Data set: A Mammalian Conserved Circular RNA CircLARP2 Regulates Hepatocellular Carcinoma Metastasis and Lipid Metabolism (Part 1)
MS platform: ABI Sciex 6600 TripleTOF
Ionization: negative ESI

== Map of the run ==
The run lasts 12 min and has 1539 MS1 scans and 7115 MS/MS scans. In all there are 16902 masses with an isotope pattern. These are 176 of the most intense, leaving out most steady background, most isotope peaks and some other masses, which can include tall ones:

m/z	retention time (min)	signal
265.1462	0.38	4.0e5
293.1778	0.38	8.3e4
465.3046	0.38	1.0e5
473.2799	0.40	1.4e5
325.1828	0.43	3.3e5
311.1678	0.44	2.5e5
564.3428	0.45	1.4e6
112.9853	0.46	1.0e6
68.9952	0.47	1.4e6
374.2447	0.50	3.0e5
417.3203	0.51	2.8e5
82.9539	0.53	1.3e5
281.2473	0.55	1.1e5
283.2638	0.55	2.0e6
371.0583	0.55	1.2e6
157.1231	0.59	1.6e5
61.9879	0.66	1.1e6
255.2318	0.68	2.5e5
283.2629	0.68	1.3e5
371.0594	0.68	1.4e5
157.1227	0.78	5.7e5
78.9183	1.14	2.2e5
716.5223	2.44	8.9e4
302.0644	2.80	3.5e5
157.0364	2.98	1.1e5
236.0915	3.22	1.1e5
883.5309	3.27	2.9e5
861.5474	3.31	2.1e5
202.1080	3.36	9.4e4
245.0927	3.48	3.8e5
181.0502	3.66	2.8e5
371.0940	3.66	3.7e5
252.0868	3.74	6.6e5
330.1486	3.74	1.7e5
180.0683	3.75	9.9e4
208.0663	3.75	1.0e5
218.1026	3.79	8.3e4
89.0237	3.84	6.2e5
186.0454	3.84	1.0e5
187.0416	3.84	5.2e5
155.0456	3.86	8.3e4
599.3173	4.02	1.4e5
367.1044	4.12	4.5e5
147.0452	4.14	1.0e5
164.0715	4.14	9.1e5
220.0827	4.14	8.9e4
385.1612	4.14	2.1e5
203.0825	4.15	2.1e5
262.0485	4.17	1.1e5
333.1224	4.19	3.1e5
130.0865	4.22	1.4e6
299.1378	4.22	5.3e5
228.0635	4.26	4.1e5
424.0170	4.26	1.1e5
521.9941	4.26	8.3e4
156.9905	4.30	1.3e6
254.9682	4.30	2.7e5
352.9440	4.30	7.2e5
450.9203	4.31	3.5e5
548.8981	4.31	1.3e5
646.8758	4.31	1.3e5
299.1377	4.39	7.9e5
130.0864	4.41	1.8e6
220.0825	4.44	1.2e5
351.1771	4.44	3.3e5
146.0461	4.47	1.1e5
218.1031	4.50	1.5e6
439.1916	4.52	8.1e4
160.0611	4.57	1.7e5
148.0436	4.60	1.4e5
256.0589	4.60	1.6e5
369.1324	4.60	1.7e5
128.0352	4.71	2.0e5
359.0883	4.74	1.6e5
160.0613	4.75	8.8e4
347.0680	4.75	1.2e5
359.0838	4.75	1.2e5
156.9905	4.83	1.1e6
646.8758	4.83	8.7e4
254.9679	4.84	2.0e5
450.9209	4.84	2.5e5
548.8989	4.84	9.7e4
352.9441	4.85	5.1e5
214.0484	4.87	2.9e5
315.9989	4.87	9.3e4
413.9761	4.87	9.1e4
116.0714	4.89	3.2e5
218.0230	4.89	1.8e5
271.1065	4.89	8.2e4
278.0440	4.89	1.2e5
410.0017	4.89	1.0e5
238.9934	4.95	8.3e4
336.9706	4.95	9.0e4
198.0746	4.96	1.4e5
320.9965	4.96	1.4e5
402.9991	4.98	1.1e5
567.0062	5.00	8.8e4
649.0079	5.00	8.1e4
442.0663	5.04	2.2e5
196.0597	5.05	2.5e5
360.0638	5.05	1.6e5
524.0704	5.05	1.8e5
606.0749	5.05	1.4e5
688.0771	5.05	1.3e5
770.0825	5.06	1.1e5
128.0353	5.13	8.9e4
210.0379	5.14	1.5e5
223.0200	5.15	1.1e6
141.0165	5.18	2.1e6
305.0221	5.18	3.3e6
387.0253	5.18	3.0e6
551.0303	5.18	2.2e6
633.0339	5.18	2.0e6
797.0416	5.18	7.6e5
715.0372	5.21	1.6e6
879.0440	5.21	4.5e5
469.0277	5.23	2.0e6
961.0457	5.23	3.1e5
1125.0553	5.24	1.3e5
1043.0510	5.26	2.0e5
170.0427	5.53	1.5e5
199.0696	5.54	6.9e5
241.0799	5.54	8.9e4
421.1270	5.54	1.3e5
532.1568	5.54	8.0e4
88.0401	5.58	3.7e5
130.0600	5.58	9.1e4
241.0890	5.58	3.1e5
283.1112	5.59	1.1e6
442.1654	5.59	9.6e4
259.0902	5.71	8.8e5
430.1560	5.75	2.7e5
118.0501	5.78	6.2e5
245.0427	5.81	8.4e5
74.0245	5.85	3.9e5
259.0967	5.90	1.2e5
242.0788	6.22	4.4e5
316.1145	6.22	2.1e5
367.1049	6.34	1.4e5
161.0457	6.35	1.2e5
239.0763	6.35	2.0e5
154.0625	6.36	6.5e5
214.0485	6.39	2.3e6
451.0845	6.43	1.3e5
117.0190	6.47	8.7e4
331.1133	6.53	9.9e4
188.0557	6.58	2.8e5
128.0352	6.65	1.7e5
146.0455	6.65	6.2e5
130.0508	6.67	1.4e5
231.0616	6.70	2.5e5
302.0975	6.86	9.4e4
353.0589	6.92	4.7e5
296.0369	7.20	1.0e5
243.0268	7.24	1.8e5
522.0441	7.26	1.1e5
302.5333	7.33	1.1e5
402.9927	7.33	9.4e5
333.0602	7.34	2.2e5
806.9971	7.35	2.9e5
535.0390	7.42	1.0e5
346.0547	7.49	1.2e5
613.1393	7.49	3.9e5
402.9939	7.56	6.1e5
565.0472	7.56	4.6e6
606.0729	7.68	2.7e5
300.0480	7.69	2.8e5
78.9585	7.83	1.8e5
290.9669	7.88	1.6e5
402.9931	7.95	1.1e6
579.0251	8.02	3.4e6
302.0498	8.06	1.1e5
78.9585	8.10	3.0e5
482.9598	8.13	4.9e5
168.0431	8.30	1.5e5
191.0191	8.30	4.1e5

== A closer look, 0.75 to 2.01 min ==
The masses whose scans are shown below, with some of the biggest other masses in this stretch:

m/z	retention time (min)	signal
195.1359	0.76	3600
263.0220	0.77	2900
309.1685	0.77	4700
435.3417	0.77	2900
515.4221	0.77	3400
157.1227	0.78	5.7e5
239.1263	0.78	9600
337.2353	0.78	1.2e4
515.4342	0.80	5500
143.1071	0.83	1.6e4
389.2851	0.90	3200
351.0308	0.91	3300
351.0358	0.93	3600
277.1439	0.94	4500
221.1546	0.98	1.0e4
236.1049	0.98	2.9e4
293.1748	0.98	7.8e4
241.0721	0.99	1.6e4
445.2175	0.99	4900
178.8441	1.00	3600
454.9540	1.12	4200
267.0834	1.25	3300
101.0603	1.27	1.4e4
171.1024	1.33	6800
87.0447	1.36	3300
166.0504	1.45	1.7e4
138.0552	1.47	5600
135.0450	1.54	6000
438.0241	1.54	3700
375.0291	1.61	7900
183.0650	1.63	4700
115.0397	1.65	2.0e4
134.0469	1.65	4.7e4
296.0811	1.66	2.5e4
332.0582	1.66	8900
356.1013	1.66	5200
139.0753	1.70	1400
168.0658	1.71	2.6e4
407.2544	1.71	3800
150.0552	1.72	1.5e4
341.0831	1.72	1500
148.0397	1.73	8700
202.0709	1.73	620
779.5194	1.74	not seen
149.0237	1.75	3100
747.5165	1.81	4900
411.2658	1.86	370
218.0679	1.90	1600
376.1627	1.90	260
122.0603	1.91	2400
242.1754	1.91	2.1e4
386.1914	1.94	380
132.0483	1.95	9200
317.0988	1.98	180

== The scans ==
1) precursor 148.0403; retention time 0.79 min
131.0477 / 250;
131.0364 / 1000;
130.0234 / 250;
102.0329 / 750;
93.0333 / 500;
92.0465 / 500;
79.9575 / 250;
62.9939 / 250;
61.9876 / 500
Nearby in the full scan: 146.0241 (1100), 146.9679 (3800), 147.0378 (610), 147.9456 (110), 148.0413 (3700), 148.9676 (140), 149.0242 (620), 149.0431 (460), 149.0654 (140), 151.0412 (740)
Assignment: Best ion formula, uncertain: C8H6NO2-.

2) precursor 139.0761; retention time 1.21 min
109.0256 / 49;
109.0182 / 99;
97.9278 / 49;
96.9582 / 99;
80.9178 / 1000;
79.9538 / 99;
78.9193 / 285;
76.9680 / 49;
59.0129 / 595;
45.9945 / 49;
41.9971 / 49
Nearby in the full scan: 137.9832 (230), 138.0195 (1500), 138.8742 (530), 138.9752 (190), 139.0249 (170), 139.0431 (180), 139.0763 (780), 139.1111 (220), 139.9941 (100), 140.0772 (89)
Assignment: C8H11O2-; most likely C8H12O2 as [M-H]-. No structure assigned. Much of the strong signal is not assigned to this ion. The spectrum may be mixed.

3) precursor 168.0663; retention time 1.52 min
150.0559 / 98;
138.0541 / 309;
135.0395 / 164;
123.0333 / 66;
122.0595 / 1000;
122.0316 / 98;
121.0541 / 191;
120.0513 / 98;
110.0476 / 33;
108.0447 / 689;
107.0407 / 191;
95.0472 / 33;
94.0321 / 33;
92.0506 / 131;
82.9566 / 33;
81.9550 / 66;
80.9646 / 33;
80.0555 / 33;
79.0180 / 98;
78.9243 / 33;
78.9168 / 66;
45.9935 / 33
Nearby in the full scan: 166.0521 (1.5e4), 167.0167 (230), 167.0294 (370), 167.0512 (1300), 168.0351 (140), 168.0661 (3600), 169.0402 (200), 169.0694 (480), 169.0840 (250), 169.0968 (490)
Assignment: Neutral losses: C2H4O2 to 108.0447. Best ion formula, uncertain: C8H10NO3-. Another ion of the same compound would help confirm this.

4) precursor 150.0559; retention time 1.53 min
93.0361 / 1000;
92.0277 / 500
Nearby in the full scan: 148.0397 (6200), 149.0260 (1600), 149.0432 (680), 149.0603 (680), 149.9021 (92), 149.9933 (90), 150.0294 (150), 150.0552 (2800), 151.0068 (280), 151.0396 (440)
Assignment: Ion formula C8H8NO2-; adduct and structure open. A better scan would help confirm this.

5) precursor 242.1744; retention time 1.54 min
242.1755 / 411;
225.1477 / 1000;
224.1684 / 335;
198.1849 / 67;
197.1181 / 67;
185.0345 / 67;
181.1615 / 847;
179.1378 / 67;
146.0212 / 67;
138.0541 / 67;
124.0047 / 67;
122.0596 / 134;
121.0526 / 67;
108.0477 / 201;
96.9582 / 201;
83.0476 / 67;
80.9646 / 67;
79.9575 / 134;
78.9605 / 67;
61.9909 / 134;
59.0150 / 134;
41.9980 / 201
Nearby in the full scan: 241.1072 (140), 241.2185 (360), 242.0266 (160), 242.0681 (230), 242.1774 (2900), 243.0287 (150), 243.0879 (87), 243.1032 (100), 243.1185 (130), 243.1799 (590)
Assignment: Neutral losses: NH3 to 225.1477. Ion formula C13H24NO3-; adduct and structure open. A better scan would help confirm this.

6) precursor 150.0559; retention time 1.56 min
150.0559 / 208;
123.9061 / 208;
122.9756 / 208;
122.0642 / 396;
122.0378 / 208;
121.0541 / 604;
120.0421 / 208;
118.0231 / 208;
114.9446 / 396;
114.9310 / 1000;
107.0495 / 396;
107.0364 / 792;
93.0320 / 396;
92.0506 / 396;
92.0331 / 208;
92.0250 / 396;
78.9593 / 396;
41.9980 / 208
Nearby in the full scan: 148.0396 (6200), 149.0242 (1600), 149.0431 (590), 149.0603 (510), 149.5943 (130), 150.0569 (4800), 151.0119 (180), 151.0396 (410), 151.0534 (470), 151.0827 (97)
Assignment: Neutral losses: HNCO to 107.0495. Ion formula C8H8NO2-; adduct and structure open. A better scan would help confirm this.

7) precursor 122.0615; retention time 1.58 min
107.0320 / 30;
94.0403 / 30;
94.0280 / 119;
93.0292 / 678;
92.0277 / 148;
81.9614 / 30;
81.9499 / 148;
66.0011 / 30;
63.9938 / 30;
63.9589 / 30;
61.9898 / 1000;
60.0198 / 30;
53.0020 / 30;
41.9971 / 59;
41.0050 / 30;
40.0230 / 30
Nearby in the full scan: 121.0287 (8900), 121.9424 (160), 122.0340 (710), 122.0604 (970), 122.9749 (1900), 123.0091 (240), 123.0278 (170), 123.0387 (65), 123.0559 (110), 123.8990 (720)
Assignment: Best ion formula, uncertain: C7H8NO-. Much of the strong signal is not assigned to this ion.

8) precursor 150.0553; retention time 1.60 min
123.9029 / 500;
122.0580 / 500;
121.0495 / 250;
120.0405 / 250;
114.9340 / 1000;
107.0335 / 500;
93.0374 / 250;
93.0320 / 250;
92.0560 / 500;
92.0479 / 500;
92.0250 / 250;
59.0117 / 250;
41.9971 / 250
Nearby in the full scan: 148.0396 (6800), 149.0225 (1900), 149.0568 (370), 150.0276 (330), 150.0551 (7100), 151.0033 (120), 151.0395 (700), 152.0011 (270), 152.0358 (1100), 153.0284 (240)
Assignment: Best ion formula, uncertain: C8H8NO2-. A better scan would help confirm this. Much of the strong signal is not assigned to this ion.

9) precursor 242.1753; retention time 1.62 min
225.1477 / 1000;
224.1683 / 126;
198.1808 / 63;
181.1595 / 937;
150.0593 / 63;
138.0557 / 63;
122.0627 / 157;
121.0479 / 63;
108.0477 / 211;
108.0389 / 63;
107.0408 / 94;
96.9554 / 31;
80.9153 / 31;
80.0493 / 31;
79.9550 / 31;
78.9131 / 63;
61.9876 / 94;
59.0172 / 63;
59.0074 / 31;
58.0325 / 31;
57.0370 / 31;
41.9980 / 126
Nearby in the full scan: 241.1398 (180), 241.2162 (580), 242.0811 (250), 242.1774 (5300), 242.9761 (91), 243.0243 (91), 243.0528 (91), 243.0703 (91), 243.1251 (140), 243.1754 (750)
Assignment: Neutral losses: NH3 to 225.1477. Ion formula C13H24NO3-; adduct and structure open. A better scan would help confirm this.

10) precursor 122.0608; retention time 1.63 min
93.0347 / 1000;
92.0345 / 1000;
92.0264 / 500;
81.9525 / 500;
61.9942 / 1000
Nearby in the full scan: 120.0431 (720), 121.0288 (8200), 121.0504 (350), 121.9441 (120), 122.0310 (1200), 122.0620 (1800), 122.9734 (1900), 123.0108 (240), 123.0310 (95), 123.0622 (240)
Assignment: Best ion formula, uncertain: C7H8NO-.

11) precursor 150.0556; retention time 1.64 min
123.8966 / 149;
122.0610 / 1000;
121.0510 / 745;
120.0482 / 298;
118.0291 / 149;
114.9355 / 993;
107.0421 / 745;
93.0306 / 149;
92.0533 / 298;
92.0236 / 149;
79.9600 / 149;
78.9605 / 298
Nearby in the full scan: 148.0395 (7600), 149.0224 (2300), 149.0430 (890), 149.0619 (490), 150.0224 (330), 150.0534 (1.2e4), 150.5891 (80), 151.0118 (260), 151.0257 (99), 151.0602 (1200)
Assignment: Neutral losses: CO to 122.0610, CH4O to 118.0291. C8H8NO2-; most likely C8H9NO2 as [M-H]-. No structure assigned. Much of the strong signal is not assigned to this ion.

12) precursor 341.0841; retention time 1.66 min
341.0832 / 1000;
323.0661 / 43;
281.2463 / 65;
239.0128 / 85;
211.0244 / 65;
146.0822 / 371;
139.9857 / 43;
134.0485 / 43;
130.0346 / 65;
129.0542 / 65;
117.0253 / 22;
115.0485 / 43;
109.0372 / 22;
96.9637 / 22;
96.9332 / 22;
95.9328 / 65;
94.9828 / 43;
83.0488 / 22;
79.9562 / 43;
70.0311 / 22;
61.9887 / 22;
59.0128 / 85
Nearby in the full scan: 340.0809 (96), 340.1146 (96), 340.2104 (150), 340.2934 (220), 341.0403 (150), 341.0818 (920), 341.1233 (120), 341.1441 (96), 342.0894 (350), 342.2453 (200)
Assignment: Fragments with one fitting formula: 146.0822 C6H12NO3-, 70.0311 C3H4NO-, 59.0128 C2H3O2-. No formula scored well. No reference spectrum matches. The spectrum may be mixed.

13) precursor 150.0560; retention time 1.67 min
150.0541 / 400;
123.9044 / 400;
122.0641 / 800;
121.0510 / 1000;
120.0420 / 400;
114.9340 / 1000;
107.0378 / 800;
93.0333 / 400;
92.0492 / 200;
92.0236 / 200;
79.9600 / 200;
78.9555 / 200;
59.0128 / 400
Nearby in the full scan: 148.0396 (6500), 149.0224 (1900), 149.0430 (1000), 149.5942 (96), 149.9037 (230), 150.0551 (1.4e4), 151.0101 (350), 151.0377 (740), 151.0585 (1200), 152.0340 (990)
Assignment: C8H8NO2-; most likely C8H9NO2 as [M-H]-. No structure assigned.

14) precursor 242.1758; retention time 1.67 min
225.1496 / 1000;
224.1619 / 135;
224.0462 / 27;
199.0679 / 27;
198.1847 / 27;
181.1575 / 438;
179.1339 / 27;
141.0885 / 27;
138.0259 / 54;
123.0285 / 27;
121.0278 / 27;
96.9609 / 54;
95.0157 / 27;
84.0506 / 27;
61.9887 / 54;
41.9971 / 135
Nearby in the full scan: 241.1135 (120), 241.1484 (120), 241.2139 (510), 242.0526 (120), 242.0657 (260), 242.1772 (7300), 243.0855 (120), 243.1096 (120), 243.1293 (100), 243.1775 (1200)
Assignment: Neutral losses: NH3 to 225.1496. C13H24NO3-; most likely C13H25NO3 as [M-H]-. No structure assigned. A better scan would help confirm this.
Ranked candidates for C13H25NO3 [M-H]-:
14% 13-amino-13-oxotridecanoic acid, NC(=O)CCCCCCCCCCCC(=O)O (in silico)
86% none of these

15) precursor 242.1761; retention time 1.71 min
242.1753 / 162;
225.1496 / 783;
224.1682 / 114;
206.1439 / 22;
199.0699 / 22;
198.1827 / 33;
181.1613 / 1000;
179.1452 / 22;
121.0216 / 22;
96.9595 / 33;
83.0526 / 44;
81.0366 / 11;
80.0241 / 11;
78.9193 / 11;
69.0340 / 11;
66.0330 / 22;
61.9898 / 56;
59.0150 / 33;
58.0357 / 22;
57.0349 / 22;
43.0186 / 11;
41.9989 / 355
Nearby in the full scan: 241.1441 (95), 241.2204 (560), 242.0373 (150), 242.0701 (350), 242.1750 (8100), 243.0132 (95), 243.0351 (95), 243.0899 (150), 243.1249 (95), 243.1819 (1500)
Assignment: C13H24NO3-; most likely C13H25NO3 as [M-H]-. No structure assigned.
Ranked candidates for C13H25NO3 [M-H]-:
17% 13-amino-13-oxotridecanoic acid, NC(=O)CCCCCCCCCCCC(=O)O (in silico)
83% none of these

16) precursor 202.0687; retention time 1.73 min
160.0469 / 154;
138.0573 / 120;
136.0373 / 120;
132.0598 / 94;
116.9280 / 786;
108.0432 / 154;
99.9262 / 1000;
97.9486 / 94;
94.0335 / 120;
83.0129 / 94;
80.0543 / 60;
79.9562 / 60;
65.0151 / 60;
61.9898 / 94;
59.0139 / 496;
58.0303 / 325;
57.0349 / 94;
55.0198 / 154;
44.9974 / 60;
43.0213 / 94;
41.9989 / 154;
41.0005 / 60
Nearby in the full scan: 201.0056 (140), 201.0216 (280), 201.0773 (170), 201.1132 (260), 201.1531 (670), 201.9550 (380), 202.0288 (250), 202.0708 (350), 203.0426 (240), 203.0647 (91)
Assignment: This mass peaks at the same time as that of scan 2, and together they fit one molecule, C8H12O2, as [M-H]- there and [M+NO3]- here. Going by this scan only: Fragments with one fitting formula: 138.0573 C7H8NO2-, 59.0139 C2H3O2-, 58.0303 C2H4NO-, 57.0349 C3H5O-. No formula scored well. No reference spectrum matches. The spectrum may be mixed.

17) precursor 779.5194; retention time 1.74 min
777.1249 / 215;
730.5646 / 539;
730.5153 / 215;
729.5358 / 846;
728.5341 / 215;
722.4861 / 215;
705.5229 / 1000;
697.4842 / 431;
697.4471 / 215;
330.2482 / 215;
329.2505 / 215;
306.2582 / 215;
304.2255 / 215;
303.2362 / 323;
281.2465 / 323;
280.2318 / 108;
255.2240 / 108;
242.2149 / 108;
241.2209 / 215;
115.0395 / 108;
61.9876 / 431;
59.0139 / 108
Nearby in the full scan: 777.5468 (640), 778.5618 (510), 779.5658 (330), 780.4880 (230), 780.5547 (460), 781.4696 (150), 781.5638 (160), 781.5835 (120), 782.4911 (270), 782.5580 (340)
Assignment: Neutral losses: C2H2O3 to 705.5229. Fragments with one fitting formula: 59.0139 C2H3O2-. No formula scored well. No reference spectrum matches.

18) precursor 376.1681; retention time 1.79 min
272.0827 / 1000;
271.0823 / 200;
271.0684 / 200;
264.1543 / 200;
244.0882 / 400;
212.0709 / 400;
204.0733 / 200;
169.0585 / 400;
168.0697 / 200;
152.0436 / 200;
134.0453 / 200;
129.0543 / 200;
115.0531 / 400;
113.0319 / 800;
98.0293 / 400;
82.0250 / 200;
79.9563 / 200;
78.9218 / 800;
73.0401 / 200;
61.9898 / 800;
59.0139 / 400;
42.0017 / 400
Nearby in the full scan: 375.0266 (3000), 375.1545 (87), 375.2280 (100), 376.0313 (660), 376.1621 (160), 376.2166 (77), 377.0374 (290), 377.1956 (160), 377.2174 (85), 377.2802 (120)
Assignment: Fragments with one fitting formula: 73.0401 C2H5N2O-, 59.0139 C2H3O2-. No formula scored well. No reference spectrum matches.

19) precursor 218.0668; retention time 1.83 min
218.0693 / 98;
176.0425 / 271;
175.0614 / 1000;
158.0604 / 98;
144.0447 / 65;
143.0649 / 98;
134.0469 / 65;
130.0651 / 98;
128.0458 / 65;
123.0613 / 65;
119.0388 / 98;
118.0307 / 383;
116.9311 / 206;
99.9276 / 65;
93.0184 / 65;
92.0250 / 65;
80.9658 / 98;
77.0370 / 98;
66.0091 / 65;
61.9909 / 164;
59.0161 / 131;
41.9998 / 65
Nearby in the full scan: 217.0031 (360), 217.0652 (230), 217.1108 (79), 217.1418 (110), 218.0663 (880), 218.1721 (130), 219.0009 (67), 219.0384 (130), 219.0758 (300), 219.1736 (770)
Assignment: Neutral losses: HNCO to 175.0614. Best ion formula, uncertain: C9H8N5O2-. A better scan would help confirm this.

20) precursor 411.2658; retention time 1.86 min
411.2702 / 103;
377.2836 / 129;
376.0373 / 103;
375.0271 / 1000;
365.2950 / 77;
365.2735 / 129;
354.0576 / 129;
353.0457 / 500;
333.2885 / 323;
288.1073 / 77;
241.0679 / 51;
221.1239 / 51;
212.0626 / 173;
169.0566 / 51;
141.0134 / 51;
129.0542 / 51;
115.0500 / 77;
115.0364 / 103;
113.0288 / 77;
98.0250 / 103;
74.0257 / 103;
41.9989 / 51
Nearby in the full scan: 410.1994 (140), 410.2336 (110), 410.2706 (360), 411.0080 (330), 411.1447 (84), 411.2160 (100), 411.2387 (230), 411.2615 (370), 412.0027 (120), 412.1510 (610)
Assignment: Fragments with one fitting formula: 115.0500 C4H7N2O2-, 98.0250 C4H4NO2-, 74.0257 C2H4NO2-. No formula scored well. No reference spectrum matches.

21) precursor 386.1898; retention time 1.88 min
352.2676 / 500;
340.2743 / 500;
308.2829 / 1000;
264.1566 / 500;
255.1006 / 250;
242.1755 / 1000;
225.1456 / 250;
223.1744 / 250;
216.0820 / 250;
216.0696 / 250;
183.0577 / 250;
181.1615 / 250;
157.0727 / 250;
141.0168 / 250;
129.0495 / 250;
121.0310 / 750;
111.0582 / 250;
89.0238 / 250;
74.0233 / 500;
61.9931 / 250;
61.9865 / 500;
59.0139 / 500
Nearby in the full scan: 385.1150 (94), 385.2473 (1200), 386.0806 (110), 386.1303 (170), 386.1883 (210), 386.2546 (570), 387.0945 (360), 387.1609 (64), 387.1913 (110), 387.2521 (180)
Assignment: Fragments with one fitting formula: 89.0238 C3H5O3-, 59.0139 C2H3O2-. Possible markers: 89.0238 (lactate). No formula scored well. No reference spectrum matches. The spectrum may be mixed.

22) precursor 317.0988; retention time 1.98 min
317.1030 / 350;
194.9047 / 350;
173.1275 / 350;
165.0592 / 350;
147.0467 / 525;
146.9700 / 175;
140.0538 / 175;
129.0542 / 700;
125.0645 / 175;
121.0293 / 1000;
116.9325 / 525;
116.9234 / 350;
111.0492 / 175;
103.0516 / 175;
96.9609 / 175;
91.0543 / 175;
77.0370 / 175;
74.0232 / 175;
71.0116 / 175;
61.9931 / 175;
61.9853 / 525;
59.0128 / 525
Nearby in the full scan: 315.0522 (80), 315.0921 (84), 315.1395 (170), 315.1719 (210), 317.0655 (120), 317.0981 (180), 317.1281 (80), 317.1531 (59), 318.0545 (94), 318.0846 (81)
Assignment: Fragments with one fitting formula: 59.0128 C2H3O2-. No formula scored well. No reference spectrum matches. The spectrum may be mixed.

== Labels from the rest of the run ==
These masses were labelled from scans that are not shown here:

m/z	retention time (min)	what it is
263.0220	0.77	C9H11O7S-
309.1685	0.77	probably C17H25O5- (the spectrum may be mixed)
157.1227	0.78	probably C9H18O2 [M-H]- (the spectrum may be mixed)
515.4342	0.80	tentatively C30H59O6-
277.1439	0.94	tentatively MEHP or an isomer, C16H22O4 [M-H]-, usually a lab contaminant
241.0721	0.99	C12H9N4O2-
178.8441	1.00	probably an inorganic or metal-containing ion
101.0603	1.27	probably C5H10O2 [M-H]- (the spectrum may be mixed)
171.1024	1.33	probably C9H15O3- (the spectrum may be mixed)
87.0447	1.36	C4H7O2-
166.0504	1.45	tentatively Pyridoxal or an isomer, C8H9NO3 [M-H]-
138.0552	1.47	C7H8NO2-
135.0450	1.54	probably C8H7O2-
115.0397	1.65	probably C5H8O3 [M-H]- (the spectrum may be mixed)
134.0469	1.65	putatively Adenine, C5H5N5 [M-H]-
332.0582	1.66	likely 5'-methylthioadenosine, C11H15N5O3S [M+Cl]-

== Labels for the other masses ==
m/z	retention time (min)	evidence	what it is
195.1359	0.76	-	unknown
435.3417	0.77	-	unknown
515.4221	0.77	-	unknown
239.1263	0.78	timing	probably [M-H+CH3COONa]- of the molecule that gives 157.1227 (C9H18O2)
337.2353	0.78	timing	probably [2M+Na-2H]- of the molecule that gives 157.1227 (C9H18O2)
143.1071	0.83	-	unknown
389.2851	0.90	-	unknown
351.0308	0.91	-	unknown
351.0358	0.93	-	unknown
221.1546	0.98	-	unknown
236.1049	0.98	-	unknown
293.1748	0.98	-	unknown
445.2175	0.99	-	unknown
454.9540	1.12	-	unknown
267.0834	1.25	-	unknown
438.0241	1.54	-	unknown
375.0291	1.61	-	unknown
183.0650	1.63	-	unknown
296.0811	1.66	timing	probably [M-H]- of the molecule that gives 332.0582 (likely 5'-methylthioadenosine)
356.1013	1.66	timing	probably [M+CH3COO]- of the molecule that gives 332.0582 (likely 5'-methylthioadenosine)
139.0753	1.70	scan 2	probably C8H12O2 [M-H]- (the spectrum may be mixed)
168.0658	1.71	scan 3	tentatively C8H10NO3-
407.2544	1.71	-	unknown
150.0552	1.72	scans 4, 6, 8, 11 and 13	probably C8H9NO2 [M-H]- (the spectrum may be mixed)
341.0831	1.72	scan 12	unknown
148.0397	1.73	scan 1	tentatively C8H6NO2-
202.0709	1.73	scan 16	unknown
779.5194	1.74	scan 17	unknown
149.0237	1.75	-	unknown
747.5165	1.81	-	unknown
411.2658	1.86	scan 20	unknown
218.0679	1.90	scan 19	tentatively C9H8N5O2-
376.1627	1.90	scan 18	unknown
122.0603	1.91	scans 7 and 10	tentatively C7H8NO- (the spectrum may be mixed)
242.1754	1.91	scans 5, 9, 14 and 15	probably C13H25NO3 [M-H]-
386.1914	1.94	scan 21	unknown
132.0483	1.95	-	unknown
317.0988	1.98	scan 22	unknown

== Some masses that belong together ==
- At 0.78 min, 3 masses probably come from one molecule, C9H18O2: 157.1227 [M-H]-, 239.1263 [M-H+CH3COONa]- and 337.2353 [2M+Na-2H]-.
- At 1.66 min, 3 masses probably come from one molecule, likely 5'-methylthioadenosine (C11H15N5O3S): 332.0582 [M+Cl]-, 296.0811 [M-H]- and 356.1013 [M+CH3COO]-.